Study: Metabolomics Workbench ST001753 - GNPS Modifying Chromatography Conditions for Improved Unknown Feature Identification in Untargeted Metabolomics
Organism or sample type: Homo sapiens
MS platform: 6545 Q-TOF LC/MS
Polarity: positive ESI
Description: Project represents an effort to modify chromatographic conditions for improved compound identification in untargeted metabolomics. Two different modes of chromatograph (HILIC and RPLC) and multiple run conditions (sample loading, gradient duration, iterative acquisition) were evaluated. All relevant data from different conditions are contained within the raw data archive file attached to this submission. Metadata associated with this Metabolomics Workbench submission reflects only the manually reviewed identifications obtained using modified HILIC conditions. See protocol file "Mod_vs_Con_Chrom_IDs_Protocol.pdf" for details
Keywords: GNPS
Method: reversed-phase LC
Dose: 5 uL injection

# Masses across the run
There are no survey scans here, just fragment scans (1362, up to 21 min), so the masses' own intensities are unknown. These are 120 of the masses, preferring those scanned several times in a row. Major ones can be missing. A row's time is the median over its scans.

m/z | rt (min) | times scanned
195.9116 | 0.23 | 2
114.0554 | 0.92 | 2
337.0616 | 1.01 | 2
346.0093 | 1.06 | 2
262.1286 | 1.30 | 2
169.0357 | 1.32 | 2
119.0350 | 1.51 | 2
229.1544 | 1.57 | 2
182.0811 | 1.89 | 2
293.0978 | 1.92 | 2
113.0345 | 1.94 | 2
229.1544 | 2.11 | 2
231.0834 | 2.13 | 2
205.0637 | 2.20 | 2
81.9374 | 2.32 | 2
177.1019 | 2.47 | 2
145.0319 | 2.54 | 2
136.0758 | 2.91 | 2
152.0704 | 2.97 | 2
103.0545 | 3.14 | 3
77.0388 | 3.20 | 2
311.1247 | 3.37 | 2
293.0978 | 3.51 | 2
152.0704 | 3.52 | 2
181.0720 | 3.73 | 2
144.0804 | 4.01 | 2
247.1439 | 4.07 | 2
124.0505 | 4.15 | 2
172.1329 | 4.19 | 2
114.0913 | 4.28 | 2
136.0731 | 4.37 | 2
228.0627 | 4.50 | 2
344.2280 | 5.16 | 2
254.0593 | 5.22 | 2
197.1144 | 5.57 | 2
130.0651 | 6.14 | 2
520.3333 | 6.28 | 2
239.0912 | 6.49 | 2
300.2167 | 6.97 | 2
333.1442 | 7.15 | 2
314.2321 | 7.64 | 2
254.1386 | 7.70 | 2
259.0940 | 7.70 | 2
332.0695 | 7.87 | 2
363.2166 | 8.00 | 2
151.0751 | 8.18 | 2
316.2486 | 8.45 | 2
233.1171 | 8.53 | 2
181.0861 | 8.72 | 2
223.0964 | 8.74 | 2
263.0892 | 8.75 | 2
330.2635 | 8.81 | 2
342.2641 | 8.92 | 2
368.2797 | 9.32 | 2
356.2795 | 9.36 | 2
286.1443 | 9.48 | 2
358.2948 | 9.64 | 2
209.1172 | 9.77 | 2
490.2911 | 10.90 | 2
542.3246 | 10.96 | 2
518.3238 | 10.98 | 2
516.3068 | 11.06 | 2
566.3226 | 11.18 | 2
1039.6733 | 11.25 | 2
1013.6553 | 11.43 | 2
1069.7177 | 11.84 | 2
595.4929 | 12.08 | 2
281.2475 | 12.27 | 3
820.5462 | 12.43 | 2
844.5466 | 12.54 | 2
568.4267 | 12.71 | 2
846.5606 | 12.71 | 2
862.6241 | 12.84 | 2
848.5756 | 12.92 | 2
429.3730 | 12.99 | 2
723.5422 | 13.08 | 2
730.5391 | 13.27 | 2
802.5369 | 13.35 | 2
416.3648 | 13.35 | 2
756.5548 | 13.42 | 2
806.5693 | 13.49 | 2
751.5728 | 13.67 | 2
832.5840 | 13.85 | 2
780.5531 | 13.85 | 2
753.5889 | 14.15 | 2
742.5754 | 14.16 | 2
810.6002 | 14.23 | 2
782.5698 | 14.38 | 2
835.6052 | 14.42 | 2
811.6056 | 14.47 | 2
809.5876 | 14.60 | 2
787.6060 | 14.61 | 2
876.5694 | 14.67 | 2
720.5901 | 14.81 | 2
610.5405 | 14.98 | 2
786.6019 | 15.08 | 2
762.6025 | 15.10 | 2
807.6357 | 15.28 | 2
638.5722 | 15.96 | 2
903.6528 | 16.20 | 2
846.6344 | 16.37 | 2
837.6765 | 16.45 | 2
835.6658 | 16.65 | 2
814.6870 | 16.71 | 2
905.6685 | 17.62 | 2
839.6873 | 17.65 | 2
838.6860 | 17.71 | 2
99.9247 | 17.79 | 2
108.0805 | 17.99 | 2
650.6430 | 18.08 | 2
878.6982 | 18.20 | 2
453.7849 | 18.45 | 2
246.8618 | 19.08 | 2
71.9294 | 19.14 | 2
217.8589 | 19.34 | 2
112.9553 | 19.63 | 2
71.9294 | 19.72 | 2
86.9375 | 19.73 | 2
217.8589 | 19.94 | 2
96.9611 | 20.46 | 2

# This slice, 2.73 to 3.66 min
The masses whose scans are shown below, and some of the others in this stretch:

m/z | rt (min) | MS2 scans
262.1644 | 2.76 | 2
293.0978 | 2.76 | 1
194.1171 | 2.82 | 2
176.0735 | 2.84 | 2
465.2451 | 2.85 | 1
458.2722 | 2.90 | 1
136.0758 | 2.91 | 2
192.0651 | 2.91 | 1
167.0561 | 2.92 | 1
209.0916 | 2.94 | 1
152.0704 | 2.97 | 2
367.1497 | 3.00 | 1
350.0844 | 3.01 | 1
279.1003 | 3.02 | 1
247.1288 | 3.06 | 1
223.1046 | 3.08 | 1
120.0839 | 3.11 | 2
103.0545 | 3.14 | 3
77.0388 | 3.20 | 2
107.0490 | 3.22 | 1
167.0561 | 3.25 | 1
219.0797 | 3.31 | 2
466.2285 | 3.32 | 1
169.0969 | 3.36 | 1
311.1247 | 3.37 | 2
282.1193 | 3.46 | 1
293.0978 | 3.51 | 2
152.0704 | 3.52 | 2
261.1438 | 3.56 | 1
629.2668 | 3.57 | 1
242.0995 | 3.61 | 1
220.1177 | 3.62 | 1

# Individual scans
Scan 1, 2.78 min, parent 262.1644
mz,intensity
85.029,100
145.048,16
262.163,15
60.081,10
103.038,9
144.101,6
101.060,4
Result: acylcarnitine; CAR 5:0;O; C12H23NO5; [M+H]+.
Assigned peaks: m/z 60.081 C3H10N+ | m/z 85.029 C4H5O2+ | m/z 101.060 C5H9O2+ | m/z 103.038 C4H7O3+ | m/z 144.101 C7H14NO2+ | m/z 145.048 C6H9O4+ | m/z 262.163 C12H24NO5+ (precursor)

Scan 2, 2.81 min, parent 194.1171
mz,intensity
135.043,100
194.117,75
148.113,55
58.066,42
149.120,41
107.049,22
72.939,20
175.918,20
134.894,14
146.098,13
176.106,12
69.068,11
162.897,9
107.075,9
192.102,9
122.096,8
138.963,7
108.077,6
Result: Likely formula C11H15NO2 ([M+H]+, ion C11H16NO2+).
Assigned peaks: m/z 58.066 C3H8N+ | m/z 107.049 C7H7O+ | m/z 122.096 C8H12N+ | m/z 135.043 C8H7O2+ | m/z 149.120 C10H15N+• | m/z 176.106 C11H14NO+ | m/z 194.117 C11H16NO2+ (precursor)

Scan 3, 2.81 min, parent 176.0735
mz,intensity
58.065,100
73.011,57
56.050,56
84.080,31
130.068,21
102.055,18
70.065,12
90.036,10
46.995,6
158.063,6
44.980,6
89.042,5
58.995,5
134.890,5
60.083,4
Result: Likely formula C7H13NO2S ([M+H]+, ion C7H14NO2S+). Class: Carboxylic acids and derivatives.
Assigned peaks: m/z 46.995 CH3S+ | m/z 56.050 C3H6N+ | m/z 58.065 C3H8N+ | m/z 58.995 C2H3S+ | m/z 70.065 C4H8N+ | m/z 73.011 C3H5S+ | m/z 84.080 C5H10N+ | m/z 89.042 C4H9S+ | m/z 90.036 C3H8NS+ | m/z 102.055 C4H8NO2+ | m/z 130.068 C6H12NS+ | m/z 158.063 C7H12NOS+
Candidates for C7H13NO2S [M+H]+, with the chance of each: 2,2-dimethyl-1,3-thiazinane-4-carboxylic acid, CC1(C)NC(C(=O)O)CCS1 0.40 | 2-ethyl-1,3-thiazinane-4-carboxylic acid, CCC1NC(C(=O)O)CCS1 0.20 | not listed 0.40

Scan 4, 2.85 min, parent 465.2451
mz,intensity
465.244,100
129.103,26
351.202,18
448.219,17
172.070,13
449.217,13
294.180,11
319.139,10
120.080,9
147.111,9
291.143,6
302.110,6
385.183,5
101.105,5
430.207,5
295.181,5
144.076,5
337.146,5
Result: Ion formula probably C21H33N6O6+.
Assigned peaks: m/z 120.080 C8H10N+ | m/z 129.103 C6H13N2O+ | m/z 144.076 C5H10N3O2+ | m/z 294.180 C15H24N3O3+ | m/z 302.110 C10H16N5O6+ | m/z 319.139 C15H19N4O4+ | m/z 351.202 C17H27N4O4+ | m/z 385.183 C15H25N6O6+ | m/z 430.207 C21H28N5O5+ | m/z 448.219 C21H30N5O6+ | m/z 465.244 C21H33N6O6+ (precursor)

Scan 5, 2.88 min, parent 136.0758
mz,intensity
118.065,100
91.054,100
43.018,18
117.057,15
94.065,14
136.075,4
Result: Composition C8H10NO+; not identified further. Class: Organooxygen compounds.
Assigned peaks: m/z 43.018 C2H3O+ | m/z 91.054 C7H7+ | m/z 94.065 C6H8N+ | m/z 117.057 C8H7N+• | m/z 118.065 C8H8N+ | m/z 136.075 C8H10NO+ (precursor)

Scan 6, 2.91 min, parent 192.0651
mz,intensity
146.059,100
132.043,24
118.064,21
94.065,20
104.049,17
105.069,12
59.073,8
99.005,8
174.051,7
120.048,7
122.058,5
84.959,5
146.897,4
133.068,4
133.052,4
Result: Likely formula C10H9NO3 ([M+H]+, ion C10H10NO3+).
Assigned peaks: m/z 94.065 C6H8N+ | m/z 104.049 C7H6N+ | m/z 118.064 C8H8N+ | m/z 132.043 C8H6NO+ | m/z 146.059 C9H8NO+
Candidates for C10H9NO3 [M+H]+, with the chance of each: (2-oxo-2,3-dihydro-1H-indol-3-yl)acetic acid, O=C(O)CC1C(O)=Nc2ccccc21 0.09 | 2-oxo-1,2,3,4-tetrahydroquinoline-4-carboxylic acid, O=C(O)C1CC(O)=Nc2ccccc21 0.03 | not listed 0.88

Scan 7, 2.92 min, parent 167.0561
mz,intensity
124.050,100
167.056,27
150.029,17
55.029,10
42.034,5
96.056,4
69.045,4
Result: Likely formula C6H6N4O2 ([M+H]+, ion C6H7N4O2+). Class: Imidazopyrimidines.
Assigned peaks: m/z 42.034 C2H4N+ | m/z 55.029 C2H3N2+ | m/z 69.045 C3H5N2+ | m/z 96.056 C4H6N3+ | m/z 124.050 C5H6N3O+ | m/z 150.029 C6H4N3O2+ | m/z 167.056 C6H7N4O2+ (precursor)
Candidates for C6H6N4O2 [M+H]+, with the chance of each: 9-Methylxanthine, Cn1cnc2c(=O)[nH]c(=O)[nH]c21 0.06 | 7-methylxanthine, Cn1cnc2nc(O)nc(O)c21 0.05 | 5-amino-3-methylimidazo[4,5-d][1,3]oxazin-7-one, Cn1cnc2c(=O)oc(N)nc21 0.04 | not listed 0.85

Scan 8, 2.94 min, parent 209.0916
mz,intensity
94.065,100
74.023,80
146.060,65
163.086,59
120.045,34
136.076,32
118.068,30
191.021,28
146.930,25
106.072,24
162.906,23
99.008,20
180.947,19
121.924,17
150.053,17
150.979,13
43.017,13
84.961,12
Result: Appears at about the same time as scan 6, and the two masses fit one molecule, C10H9NO3, as [M+H]+ there and [M+NH4]+ here. That would make the ion C10H13N2O3+.
Assigned peaks: m/z 43.017 C2H3O+ | m/z 74.023 C2H4NO2+ | m/z 94.065 C6H8N+ | m/z 99.008 C4H3O3+ | m/z 120.045 C7H6NO+ | m/z 136.076 C8H10NO+ | m/z 146.060 C9H8NO+ | m/z 163.086 C9H11N2O+

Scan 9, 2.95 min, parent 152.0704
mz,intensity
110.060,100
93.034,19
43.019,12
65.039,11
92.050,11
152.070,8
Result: C8H9NO2, seen as [M+H]+; assigned to Acetaminophen, CC(=O)Nc1ccc(O)cc1.
Assigned peaks: m/z 43.019 C2H3O+ | m/z 65.039 C5H5+ | m/z 92.050 C6H6N+ | m/z 93.034 C6H5O+ | m/z 110.060 C6H8NO+ | m/z 152.070 C8H10NO2+ (precursor)
Candidates for C8H9NO2 [M+H]+, with the chance of each: Acetaminophen, CC(=O)Nc1ccc(O)cc1 0.92 | not listed 0.08

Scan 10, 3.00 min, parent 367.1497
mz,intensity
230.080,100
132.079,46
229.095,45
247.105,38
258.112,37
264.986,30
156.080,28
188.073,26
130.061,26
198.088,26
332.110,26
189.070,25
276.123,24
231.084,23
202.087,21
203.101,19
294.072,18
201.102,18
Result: Ion formula probably C17H23N2O7+. This spectrum alone may not be enough to confirm it.
Assigned peaks: m/z 156.080 C11H10N+ | m/z 189.070 C15H9+ | m/z 198.088 C10H14O4+• | m/z 201.102 C12H13N2O+ | m/z 229.095 C10H15NO5+• | m/z 230.080 C13H12NO3+ | m/z 258.112 C15H16NO3+ | m/z 276.123 C15H18NO4+ | m/z 294.072 C14H14O7+•
Candidates for C17H22N2O7 [M+H]+, with the chance of each: Tryptophan 2-C-mannoside, NC(Cc1c(C2OC(CO)C(O)C(O)C2O)[nH]c2ccccc12)C(=O)O 0.24 | 1-beta-D-Glucopyranosyl-L-tryptophan, NC(Cc1cn(C2OC(CO)C(O)C(O)C2O)c2ccccc12)C(=O)O 0.08 | not listed 0.68

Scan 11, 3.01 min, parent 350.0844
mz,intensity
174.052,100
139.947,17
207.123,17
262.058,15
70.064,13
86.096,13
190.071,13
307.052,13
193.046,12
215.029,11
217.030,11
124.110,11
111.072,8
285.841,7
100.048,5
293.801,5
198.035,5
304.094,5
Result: [M+Na]+ of C14H17NO8; a weak lead is Acetaminophen glucuronide, CC(=O)Nc1ccc(OC2OC(C(=O)O)C(O)C(O)C2O)cc1 or something close to it. Class: Organooxygen compounds.
Assigned peaks: m/z 86.096 C5H12N+ | m/z 174.052 C8H9NNaO2+ | m/z 190.071 C7H12NO5+ | m/z 193.046 C8H10NaO4+

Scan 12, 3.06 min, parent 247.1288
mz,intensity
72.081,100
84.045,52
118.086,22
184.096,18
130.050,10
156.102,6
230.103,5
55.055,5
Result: [M+H]+ of C10H18N2O5; a weak lead is gamma-glutamylvaline, CC(C)C(NC(=O)CCC(N)C(=O)O)C(=O)O or something close to it. Class: Carboxylic acids and derivatives.
Assigned peaks: m/z 55.055 C4H7+ | m/z 72.081 C4H10N+ | m/z 84.045 C4H6NO+ | m/z 118.086 C5H12NO2+ | m/z 130.050 C5H8NO3+ | m/z 156.102 C8H14NO2+ | m/z 184.096 C9H14NO3+ | m/z 230.103 C10H16NO5+
Candidates for C10H18N2O5 [M+H]+, with the chance of each: gamma-glutamylvaline, CC(C)C(NC(=O)CCC(N)C(=O)O)C(=O)O 0.41 | 2-amino-5-[[(1S)-1-carboxybutyl]amino]-5-oxopentanoic acid, CCCC(NC(=O)CCC(N)C(=O)O)C(=O)O 0.04 | not listed 0.55

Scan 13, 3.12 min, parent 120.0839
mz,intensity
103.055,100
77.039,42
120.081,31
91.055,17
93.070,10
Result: No confident match or formula.

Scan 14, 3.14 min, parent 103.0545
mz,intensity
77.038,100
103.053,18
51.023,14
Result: Composition C8H7+; not identified further.
Assigned peaks: m/z 51.023 C4H3+ | m/z 77.038 C6H5+ | m/z 103.053 C8H7+ (precursor)

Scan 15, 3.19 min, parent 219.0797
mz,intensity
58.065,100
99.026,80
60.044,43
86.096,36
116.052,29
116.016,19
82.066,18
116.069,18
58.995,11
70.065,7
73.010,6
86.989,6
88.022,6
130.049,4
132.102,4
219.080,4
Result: Likely formula C8H14N2O3S ([M+H]+, ion C8H15N2O3S+).
Assigned peaks: m/z 58.065 C3H8N+ | m/z 58.995 C2H3S+ | m/z 60.044 C2H6NO+ | m/z 70.065 C4H8N+ | m/z 73.010 C3H5S+ | m/z 82.066 C5H8N+ | m/z 86.096 C5H12N+ | m/z 86.989 C3H3OS+ | m/z 88.022 C3H6NS+ | m/z 99.026 C5H7S+ | m/z 116.016 C4H6NOS+ | m/z 116.052 C5H10NS+ | m/z 130.049 C5H8NO3+ | m/z 132.102 C6H14NO2+ | m/z 219.080 C8H15N2O3S+ (precursor)
Candidates for C8H14N2O3S [M+H]+, with the chance of each: CC1(C)NC(C(=O)NCC(=O)O)CS1 (in silico) 0.18 | CCC1NC(C(=O)NCC(=O)O)CS1 (in silico) 0.04 | not listed 0.78

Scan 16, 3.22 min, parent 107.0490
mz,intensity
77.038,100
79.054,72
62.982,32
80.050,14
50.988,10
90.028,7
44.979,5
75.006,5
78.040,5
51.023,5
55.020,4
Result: Ion formula probably C7H7O+. This spectrum alone may not be enough to confirm it.
Assigned peaks: m/z 51.023 C4H3+ | m/z 77.038 C6H5+ | m/z 79.054 C6H7+

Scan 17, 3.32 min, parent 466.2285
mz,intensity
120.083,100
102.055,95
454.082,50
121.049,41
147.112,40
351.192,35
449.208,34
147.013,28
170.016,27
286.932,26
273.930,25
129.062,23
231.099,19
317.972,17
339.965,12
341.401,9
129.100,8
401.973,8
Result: Low-mass fragments fit 147.112 C6H15N2O2+, 102.055 C4H8NO2+.

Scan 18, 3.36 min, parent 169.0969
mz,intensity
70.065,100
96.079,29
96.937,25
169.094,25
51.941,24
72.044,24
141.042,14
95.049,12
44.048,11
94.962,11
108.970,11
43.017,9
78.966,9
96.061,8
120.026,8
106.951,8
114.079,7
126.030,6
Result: Likely formula C8H12N2O2 ([M+H]+, ion C8H13N2O2+).
Assigned peaks: m/z 43.017 C2H3O+ | m/z 70.065 C4H8N+ | m/z 72.044 C3H6NO+ | m/z 95.049 C6H7O+
Candidates for C8H12N2O2 [M+H]+, with the chance of each: Cyclo(-Ala-Pro), CC1N=C(O)C2CCCN2C1=O 0.40 | CC1C(=O)NC(=O)C2CCCN12 0.07 | not listed 0.53

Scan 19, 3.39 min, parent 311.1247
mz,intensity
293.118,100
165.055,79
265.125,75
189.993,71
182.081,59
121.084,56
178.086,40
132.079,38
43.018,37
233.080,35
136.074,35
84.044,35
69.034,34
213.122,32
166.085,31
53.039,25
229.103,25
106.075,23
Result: Precursor loses C5H7NO3 to 182.081. Low-mass fragments fit 84.044 C4H6NO+, 53.039 C4H5+, 43.018 C2H3O+.

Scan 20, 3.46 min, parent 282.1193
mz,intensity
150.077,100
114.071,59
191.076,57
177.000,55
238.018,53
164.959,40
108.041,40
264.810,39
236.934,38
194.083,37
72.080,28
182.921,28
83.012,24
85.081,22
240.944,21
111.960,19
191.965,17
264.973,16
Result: Precursor loses C5H8O4 to 150.077. Low-mass fragments fit 150.077 C6H8N5+, 83.012 C4H3O2+.

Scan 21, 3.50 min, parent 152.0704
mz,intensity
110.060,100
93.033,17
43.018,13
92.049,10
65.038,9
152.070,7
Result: C8H9NO2, seen as [M+H]+; assigned to Acetaminophen, CC(=O)Nc1ccc(O)cc1.
Assigned peaks: m/z 43.018 C2H3O+ | m/z 65.038 C5H5+ | m/z 92.049 C6H6N+ | m/z 93.033 C6H5O+ | m/z 110.060 C6H8NO+ | m/z 152.070 C8H10NO2+ (precursor)
Candidates for C8H9NO2 [M+H]+, with the chance of each: Acetaminophen, CC(=O)Nc1ccc(O)cc1 0.92 | not listed 0.08

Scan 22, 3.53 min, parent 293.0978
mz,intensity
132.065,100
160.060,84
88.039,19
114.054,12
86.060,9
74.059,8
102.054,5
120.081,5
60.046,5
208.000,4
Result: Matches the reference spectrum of EDTA. Formula C10H16N2O8, ion [M+H]+, structure O=C(O)CN(CCN(CC(=O)O)CC(=O)O)CC(=O)O.
Assigned peaks: m/z 74.059 C3H8NO+ | m/z 86.060 C4H8NO+ | m/z 88.039 C3H6NO2+ | m/z 102.054 C4H8NO2+ | m/z 114.054 C5H8NO2+ | m/z 132.065 C5H10NO3+ | m/z 160.060 C6H10NO4+

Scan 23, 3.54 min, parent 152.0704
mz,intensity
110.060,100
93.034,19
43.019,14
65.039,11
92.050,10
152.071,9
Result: Acetaminophen, C8H9NO2, [M+H]+, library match (level 2). SMILES CC(=O)Nc1ccc(O)cc1 Ambiguous: 2-Acetamidophenol (CC(=O)Nc1ccccc1O) fits too. Compound class: Phenols.
Assigned peaks: m/z 43.019 C2H3O+ | m/z 65.039 C5H5+ | m/z 92.050 C6H6N+ | m/z 93.034 C6H5O+ | m/z 110.060 C6H8NO+ | m/z 152.071 C8H10NO2+ (precursor)

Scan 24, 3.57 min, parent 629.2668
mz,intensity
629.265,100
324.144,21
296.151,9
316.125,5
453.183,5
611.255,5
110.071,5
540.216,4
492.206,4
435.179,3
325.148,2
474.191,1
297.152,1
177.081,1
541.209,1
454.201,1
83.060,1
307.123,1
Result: Likely formula C28H36N8O9 ([M+H]+, ion C28H37N8O9+).
Assigned peaks: m/z 83.060 C4H7N2+ | m/z 110.071 C5H8N3+ | m/z 296.151 C16H18N5O+ | m/z 316.125 C11H18N5O6+ | m/z 453.183 C17H25N8O7+ | m/z 611.255 C28H35N8O8+ | m/z 629.265 C28H37N8O9+ (precursor)
Candidates for C28H36N8O9 [M+H]+, with the chance of each: CC(NC(=O)C(CO)NC(=O)C(CCC(=O)O)NC(=O)C(Cc1c[nH]c2ccccc12)NC(=O)C(N)Cc1cnc[nH]1)C(=O)O (in silico) 0.22 | not listed 0.78

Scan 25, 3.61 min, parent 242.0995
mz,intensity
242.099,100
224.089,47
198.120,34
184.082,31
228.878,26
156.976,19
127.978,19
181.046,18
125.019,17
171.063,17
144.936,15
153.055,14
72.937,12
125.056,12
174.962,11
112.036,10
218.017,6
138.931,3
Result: [M+Na]+ of C9H17NO5; a weak lead is pantothenic acid, CC(C)(CO)C(O)C(=O)NCCC(=O)O or something close to it.

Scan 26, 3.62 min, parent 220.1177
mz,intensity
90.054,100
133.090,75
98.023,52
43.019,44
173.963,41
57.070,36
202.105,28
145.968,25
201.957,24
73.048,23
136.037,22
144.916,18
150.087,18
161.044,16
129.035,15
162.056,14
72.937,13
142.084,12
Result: Comes out with scan 25, and together they fit one molecule, C9H17NO5, as [M+Na]+ there and [M+H]+ here. Tentatively pantothenic acid, CC(C)(CO)C(O)C(=O)NCCC(=O)O (C9H17NO5, [M+H]+).

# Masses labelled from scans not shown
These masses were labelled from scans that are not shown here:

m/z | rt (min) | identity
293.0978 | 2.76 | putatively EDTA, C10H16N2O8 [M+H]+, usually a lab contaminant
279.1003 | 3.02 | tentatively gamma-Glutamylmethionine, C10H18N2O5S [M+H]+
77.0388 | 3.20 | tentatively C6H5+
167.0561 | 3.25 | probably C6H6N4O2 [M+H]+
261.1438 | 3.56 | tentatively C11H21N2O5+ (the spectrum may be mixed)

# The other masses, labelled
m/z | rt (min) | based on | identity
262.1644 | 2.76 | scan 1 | CAR 5:0;O, C12H23NO5 [M+H]+
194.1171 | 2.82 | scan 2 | probably C11H15NO2 [M+H]+
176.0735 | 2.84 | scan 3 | probably C7H13NO2S [M+H]+
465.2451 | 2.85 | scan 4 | tentatively C21H33N6O6+
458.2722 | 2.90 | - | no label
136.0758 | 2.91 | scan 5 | C8H10NO+
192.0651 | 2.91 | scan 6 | probably C10H9NO3 [M+H]+
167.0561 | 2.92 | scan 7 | probably C6H6N4O2 [M+H]+
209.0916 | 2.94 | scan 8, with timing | probably [M+NH4]+ of the molecule that gives 192.0651 (C10H9NO3)
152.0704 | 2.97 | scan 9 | Acetaminophen, C8H9NO2 [M+H]+
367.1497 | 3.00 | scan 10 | tentatively C17H23N2O7+
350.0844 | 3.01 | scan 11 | tentatively Acetaminophen glucuronide or an isomer, C14H17NO8 [M+Na]+
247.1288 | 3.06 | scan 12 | tentatively gamma-glutamylvaline or an isomer, C10H18N2O5 [M+H]+
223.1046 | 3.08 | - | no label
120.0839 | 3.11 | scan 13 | no label
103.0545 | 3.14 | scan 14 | C8H7+
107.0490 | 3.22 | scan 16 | tentatively C7H7O+
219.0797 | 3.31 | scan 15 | probably C8H14N2O3S [M+H]+
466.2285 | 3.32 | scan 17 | no label
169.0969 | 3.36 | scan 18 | probably C8H12N2O2 [M+H]+
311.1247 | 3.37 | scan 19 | no label
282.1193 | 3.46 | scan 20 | no label
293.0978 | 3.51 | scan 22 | putatively EDTA, C10H16N2O8 [M+H]+, usually a lab contaminant
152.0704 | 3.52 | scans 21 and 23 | Acetaminophen, C8H9NO2 [M+H]+
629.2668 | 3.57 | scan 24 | probably C28H36N8O9 [M+H]+
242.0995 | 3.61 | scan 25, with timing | probably [M+Na]+ of the molecule that gives 220.1177 (tentatively pantothenic acid)
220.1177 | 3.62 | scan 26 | tentatively pantothenic acid, C9H17NO5 [M+H]+

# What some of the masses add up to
- At 2.91 min, 2 masses probably come from one molecule, C10H9NO3: 192.0651 [M+H]+ and 209.0916 [M+NH4]+.
- At 3.62 min, 2 masses probably come from one molecule, tentatively pantothenic acid (C9H17NO5): 220.1177 [M+H]+ and 242.0995 [M+Na]+.